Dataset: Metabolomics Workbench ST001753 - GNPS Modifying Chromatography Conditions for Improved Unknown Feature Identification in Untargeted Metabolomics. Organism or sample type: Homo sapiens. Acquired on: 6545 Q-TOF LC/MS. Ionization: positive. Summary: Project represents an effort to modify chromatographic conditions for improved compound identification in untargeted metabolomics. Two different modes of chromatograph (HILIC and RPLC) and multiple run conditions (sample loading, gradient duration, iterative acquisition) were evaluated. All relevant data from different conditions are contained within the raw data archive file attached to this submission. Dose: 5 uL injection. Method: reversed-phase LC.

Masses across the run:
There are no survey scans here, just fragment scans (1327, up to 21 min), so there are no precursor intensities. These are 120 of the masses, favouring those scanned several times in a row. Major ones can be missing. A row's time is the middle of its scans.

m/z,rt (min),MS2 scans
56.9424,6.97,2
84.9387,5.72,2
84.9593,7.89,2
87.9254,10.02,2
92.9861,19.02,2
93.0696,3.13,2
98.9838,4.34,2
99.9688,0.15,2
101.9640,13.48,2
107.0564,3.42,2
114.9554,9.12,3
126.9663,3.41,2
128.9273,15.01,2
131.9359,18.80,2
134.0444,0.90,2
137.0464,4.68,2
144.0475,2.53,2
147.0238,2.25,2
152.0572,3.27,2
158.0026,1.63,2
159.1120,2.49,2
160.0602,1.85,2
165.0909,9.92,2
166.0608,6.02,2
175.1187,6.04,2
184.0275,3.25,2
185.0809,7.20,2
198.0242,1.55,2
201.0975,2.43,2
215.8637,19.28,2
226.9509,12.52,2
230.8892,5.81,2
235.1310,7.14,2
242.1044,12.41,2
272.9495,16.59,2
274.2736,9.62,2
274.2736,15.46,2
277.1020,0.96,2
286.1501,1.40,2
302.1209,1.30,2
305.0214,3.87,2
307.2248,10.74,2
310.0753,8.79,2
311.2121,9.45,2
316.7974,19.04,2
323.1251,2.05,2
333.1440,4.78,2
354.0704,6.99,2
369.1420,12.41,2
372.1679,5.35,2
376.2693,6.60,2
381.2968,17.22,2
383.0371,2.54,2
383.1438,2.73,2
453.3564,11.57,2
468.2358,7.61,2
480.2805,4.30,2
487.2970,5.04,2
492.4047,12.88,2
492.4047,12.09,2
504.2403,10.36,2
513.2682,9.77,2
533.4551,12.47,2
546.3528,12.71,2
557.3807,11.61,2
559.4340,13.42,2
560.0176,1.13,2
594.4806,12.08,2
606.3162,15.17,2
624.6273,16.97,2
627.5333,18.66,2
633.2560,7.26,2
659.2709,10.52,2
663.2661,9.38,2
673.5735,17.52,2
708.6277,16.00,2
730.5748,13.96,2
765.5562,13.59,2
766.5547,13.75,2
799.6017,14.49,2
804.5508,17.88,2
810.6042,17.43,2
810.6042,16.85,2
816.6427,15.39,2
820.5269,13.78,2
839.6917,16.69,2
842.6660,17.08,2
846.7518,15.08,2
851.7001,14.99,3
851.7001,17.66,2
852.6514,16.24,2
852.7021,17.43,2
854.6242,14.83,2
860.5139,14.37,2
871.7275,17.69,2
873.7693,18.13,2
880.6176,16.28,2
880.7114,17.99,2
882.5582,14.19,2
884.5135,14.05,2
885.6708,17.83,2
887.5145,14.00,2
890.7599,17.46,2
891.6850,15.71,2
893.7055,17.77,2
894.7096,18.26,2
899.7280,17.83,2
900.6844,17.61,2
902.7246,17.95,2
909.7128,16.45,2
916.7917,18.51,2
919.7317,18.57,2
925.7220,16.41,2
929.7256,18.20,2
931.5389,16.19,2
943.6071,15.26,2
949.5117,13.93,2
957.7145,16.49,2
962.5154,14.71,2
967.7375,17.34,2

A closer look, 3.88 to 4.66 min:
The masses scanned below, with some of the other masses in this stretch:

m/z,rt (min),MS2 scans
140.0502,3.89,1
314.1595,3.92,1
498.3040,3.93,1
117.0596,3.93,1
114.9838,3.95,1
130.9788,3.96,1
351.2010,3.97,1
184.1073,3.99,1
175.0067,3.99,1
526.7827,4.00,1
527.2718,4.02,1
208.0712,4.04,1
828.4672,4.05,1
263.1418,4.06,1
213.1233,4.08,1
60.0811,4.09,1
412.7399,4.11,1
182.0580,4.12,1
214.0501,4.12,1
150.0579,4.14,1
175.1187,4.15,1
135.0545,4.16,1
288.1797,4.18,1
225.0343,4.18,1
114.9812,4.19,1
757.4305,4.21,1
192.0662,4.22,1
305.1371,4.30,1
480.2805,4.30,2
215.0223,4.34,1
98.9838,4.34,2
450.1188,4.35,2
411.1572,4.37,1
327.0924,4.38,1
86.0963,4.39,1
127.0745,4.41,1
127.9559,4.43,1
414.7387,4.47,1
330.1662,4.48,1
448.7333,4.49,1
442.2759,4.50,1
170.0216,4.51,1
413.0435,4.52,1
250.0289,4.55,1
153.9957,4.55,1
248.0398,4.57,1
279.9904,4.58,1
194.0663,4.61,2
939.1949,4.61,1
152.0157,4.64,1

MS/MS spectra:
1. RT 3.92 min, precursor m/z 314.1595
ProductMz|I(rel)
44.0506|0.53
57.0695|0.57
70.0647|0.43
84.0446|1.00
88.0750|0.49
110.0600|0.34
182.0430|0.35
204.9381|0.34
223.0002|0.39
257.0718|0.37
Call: Small ions: 88.0750 C4H10NO+, 84.0446 C4H6NO+, 70.0647 C4H8N+, 57.0695 C4H9+, 44.0506 C2H6N+. Possible markers: 84.0446 (glutamate or glutamine fragment), 70.0647 (proline immonium). Candidate ion formulas, none certain: C15H24NO6+ 0.38.

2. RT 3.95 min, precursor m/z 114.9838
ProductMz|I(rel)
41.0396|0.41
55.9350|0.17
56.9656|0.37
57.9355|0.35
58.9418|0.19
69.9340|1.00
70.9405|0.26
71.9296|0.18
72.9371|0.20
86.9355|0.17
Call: Losses from the precursor: C3H6 to 72.9371.

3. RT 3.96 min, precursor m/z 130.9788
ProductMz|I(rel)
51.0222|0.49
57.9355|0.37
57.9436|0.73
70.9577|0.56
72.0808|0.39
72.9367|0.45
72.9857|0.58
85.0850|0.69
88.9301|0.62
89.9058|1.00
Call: Losses from the precursor: C2H4O2 to 70.9577, SO3 to 51.0222.

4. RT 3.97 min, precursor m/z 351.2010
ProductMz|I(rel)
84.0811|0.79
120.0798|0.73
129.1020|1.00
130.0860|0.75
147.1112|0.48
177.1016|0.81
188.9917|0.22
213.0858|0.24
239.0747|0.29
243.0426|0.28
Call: Tentative composition C17H27N4O4+.
Peaks: 84.0811 C5H10N+; 120.0798 C8H10N+; 129.1020 C6H13N2O+; 130.0860 C6H12NO2+; 177.1016 C10H13N2O+; 213.0858 C9H13N2O4+
Ranked candidates for C17H26N4O4 [M+H]+: phenylalanylglycyllysine, NCCCCC(NC(=O)CNC(=O)C(N)Cc1ccccc1)C(=O)O: 0.20; glycylphenylalanyllysine, NCCCCC(NC(=O)C(Cc1ccccc1)NC(=O)CN)C(=O)O: 0.18; something else: 0.62

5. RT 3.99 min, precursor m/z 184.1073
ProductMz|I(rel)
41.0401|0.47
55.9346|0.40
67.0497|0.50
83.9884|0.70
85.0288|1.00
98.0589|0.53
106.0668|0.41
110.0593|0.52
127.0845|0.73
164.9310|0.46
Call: Small ions: 85.0288 C4H5O2+.

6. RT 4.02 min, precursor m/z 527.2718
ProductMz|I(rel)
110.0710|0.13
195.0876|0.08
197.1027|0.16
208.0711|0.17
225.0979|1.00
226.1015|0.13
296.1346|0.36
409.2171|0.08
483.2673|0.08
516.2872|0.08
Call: Candidate ion formulas, none certain: C24H39N4O9+ 0.13.

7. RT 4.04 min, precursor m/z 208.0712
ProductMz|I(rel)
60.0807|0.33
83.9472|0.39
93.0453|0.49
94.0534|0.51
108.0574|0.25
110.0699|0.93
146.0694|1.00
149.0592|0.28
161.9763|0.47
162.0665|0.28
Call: Ion C9H10N3O3+, likely [M+H]+ of C9H9N3O3; structure open.

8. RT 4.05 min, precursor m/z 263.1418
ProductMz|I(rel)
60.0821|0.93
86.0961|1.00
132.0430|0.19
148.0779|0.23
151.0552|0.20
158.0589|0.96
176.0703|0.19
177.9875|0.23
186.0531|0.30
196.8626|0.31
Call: Small ions: 86.0961 C5H12N+. Possible markers: 86.0961 (leucine or isoleucine immonium).

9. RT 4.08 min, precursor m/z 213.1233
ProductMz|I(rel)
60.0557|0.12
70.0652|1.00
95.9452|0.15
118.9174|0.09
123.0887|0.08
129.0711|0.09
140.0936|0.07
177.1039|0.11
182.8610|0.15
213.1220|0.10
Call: Ion C10H17N2O3+, likely [M+H]+ of C10H16N2O3; structure open. Likely class: Carboxylic acids and derivatives.
Peaks: 70.0652 C4H8N+; 213.1220 precursor

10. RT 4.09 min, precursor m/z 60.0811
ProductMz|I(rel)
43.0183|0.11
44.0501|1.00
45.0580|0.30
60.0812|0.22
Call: Tentative composition C3H10N+. Possibly formed in the source.
Peaks: 44.0501 C2H6N+; 60.0812 precursor

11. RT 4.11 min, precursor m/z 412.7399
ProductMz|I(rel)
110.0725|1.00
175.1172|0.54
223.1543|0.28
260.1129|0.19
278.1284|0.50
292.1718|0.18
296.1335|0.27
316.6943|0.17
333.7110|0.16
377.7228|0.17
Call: No confident match or formula.

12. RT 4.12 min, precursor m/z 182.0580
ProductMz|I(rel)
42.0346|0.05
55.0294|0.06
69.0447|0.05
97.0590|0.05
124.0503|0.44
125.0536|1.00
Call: Small ions: 55.0294 C2H3N2+.

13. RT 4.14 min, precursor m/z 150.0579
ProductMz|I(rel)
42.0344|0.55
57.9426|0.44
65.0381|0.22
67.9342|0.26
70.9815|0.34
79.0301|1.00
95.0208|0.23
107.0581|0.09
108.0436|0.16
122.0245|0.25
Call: Small ions: 42.0344 C2H4N+.

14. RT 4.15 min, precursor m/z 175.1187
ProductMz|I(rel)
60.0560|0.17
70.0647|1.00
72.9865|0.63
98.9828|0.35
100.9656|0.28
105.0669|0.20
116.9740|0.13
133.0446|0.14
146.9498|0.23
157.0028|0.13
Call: Tentatively Arginine, NC(N)=NCCCC(N)C(=O)O or a related isomer (C6H14N4O2, [M+H]+). Much of the strong signal is not assigned to this ion.

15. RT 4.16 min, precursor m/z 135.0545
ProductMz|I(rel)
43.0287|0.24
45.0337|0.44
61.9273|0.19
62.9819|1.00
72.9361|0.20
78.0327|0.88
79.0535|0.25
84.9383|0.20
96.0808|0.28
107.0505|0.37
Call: Tentative composition C7H7N2O+. This spectrum alone may not be enough to confirm it.

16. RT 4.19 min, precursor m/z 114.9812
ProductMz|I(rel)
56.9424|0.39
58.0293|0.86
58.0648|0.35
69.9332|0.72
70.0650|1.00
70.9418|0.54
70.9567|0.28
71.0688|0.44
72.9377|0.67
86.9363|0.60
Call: No confident match or formula.

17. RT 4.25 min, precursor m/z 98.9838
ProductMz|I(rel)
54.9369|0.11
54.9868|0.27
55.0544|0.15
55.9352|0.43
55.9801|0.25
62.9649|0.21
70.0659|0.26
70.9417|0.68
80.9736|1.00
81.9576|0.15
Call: Likely inorganic or metal-containing ion.

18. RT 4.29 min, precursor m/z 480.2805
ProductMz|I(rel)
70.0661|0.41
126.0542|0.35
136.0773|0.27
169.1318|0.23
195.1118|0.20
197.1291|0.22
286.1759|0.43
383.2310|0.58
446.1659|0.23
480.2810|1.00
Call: Tentative composition C23H38N5O6+.
Peaks: 70.0661 C4H8N+; 126.0542 C6H8NO2+; 195.1118 C10H15N2O2+; 197.1291 C10H17N2O2+; 286.1759 C13H24N3O4+; 480.2810 precursor
Ranked candidates for C23H37N5O6 [M+H]+: CCC(C)C(NC(=O)CNC(=O)C1CCCN1C(=O)C1CCCN1C(=O)C1CCCN1)C(=O)O (in silico): 0.11; something else: 0.89

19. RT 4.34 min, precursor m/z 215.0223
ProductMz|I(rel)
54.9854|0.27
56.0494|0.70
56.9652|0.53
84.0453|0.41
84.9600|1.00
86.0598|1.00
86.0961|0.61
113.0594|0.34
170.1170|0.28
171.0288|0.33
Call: Small ions: 84.0453 C4H6NO+, 56.0494 C3H6N+. Possible markers: 84.0453 (glutamate or glutamine fragment).

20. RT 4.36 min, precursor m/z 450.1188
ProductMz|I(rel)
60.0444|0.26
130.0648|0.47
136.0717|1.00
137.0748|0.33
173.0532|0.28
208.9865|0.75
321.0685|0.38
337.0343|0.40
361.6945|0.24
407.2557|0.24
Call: Small ions: 130.0648 C9H8N+, 60.0444 C2H6NO+. Possible markers: 130.0648 (indole methylene).

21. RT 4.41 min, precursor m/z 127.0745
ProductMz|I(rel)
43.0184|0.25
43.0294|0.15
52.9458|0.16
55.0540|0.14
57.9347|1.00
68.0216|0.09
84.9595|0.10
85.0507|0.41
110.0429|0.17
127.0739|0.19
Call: Small ions: 55.0540 C4H7+, 43.0184 C2H3O+.

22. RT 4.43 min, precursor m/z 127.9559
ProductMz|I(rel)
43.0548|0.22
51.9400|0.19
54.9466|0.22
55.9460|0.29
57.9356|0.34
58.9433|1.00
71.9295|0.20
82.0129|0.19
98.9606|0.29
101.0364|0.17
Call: Likely inorganic or metal-containing ion.

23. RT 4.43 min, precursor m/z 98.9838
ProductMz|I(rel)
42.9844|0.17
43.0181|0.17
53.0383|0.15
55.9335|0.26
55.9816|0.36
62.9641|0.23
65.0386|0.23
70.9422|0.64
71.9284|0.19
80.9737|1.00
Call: Likely inorganic or metal-containing ion.

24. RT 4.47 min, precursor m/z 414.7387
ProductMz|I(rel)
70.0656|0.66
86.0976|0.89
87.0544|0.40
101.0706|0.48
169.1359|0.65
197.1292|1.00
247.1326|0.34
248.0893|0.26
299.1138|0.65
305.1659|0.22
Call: Small ions: 101.0706 C4H9N2O+, 87.0544 C3H7N2O+, 70.0656 C4H8N+. Possible markers: 70.0656 (proline immonium).

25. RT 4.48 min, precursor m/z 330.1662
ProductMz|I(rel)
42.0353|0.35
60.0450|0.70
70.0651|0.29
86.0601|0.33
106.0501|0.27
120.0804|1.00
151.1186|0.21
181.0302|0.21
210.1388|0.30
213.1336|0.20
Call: Small ions: 120.0804 C8H10N+, 106.0501 C3H8NO3+, 86.0601 C4H8NO+, 70.0651 C4H8N+, 60.0450 C2H6NO+. Possible markers: 120.0804 (phenylalanine immonium), 70.0651 (proline immonium).

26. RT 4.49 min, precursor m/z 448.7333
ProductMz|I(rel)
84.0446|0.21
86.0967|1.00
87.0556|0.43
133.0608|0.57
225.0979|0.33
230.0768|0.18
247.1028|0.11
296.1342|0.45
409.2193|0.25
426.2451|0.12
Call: Small ions: 87.0556 C3H7N2O+, 86.0967 C5H12N+, 84.0446 C4H6NO+. Possible markers: 84.0446 (glutamate or glutamine fragment).

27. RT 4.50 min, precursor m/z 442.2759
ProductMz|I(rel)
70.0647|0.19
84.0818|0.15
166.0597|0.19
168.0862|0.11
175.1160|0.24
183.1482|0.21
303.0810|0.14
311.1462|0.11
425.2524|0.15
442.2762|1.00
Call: Small ions: 84.0818 C5H10N+, 70.0647 C4H8N+. Possible markers: 84.0818 (lysine or pipecolate immonium), 70.0647 (proline immonium).

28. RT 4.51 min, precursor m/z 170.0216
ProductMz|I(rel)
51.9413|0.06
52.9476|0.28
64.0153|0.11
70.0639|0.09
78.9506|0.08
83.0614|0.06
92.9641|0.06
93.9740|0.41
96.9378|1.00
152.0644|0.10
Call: Not annotated.

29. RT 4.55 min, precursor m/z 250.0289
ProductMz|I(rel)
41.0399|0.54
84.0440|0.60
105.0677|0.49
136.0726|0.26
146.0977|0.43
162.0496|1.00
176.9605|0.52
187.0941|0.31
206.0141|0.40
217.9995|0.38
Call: Small ions: 84.0440 C4H6NO+. Possible markers: 84.0440 (glutamate or glutamine fragment).

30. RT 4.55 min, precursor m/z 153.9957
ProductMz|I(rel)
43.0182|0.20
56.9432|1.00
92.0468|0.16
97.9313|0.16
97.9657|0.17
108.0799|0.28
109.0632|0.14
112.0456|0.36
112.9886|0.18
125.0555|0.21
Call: No annotation.

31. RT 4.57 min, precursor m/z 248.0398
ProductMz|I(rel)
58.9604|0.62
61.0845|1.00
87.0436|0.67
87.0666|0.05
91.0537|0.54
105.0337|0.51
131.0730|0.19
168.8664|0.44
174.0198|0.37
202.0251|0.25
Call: Small ions: 87.0436 C4H7O2+.

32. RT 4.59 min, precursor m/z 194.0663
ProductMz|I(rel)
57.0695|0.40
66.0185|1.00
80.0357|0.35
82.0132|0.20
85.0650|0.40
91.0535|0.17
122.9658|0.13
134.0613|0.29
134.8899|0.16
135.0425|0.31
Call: Candidate ion formulas, none certain: C6H12NO6+ 0.18.

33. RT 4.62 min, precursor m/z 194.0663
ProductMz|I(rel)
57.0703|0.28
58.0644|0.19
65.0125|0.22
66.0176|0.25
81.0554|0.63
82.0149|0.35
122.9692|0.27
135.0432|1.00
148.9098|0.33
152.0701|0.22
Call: Small ions: 58.0644 C3H8N+.

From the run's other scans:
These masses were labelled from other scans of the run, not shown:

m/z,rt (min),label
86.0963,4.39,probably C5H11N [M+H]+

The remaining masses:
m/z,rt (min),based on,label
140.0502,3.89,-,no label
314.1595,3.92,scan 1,no label
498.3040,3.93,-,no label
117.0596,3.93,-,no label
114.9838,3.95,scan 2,no label
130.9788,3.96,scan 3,no label
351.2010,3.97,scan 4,tentatively C17H27N4O4+
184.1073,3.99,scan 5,no label
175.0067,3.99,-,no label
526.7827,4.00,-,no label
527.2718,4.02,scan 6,no label
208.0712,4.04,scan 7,probably C9H9N3O3 [M+H]+
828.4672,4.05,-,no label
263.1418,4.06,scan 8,no label
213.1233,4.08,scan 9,probably C10H16N2O3 [M+H]+
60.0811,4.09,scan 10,tentatively C3H10N+
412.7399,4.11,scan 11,no label
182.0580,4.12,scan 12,no label
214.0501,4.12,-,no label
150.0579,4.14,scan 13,no label
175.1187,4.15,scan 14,"tentatively Arginine or an isomer, C6H14N4O2 [M+H]+ (the spectrum may be mixed)"
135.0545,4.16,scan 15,tentatively C7H7N2O+
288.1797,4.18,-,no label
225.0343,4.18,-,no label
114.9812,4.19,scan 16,no label
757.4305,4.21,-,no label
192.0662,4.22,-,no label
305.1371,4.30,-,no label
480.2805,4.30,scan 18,tentatively C23H38N5O6+
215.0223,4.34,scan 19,no label
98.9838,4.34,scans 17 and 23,probably an inorganic or metal-containing ion
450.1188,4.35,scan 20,no label
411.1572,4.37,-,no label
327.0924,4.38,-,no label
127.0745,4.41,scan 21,no label
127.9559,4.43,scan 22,probably an inorganic or metal-containing ion
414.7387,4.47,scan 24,no label
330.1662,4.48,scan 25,no label
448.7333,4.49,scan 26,no label
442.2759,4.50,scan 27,no label
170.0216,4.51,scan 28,no label
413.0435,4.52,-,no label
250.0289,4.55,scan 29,no label
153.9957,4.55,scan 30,no label
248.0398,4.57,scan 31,no label
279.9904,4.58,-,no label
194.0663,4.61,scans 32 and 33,no label
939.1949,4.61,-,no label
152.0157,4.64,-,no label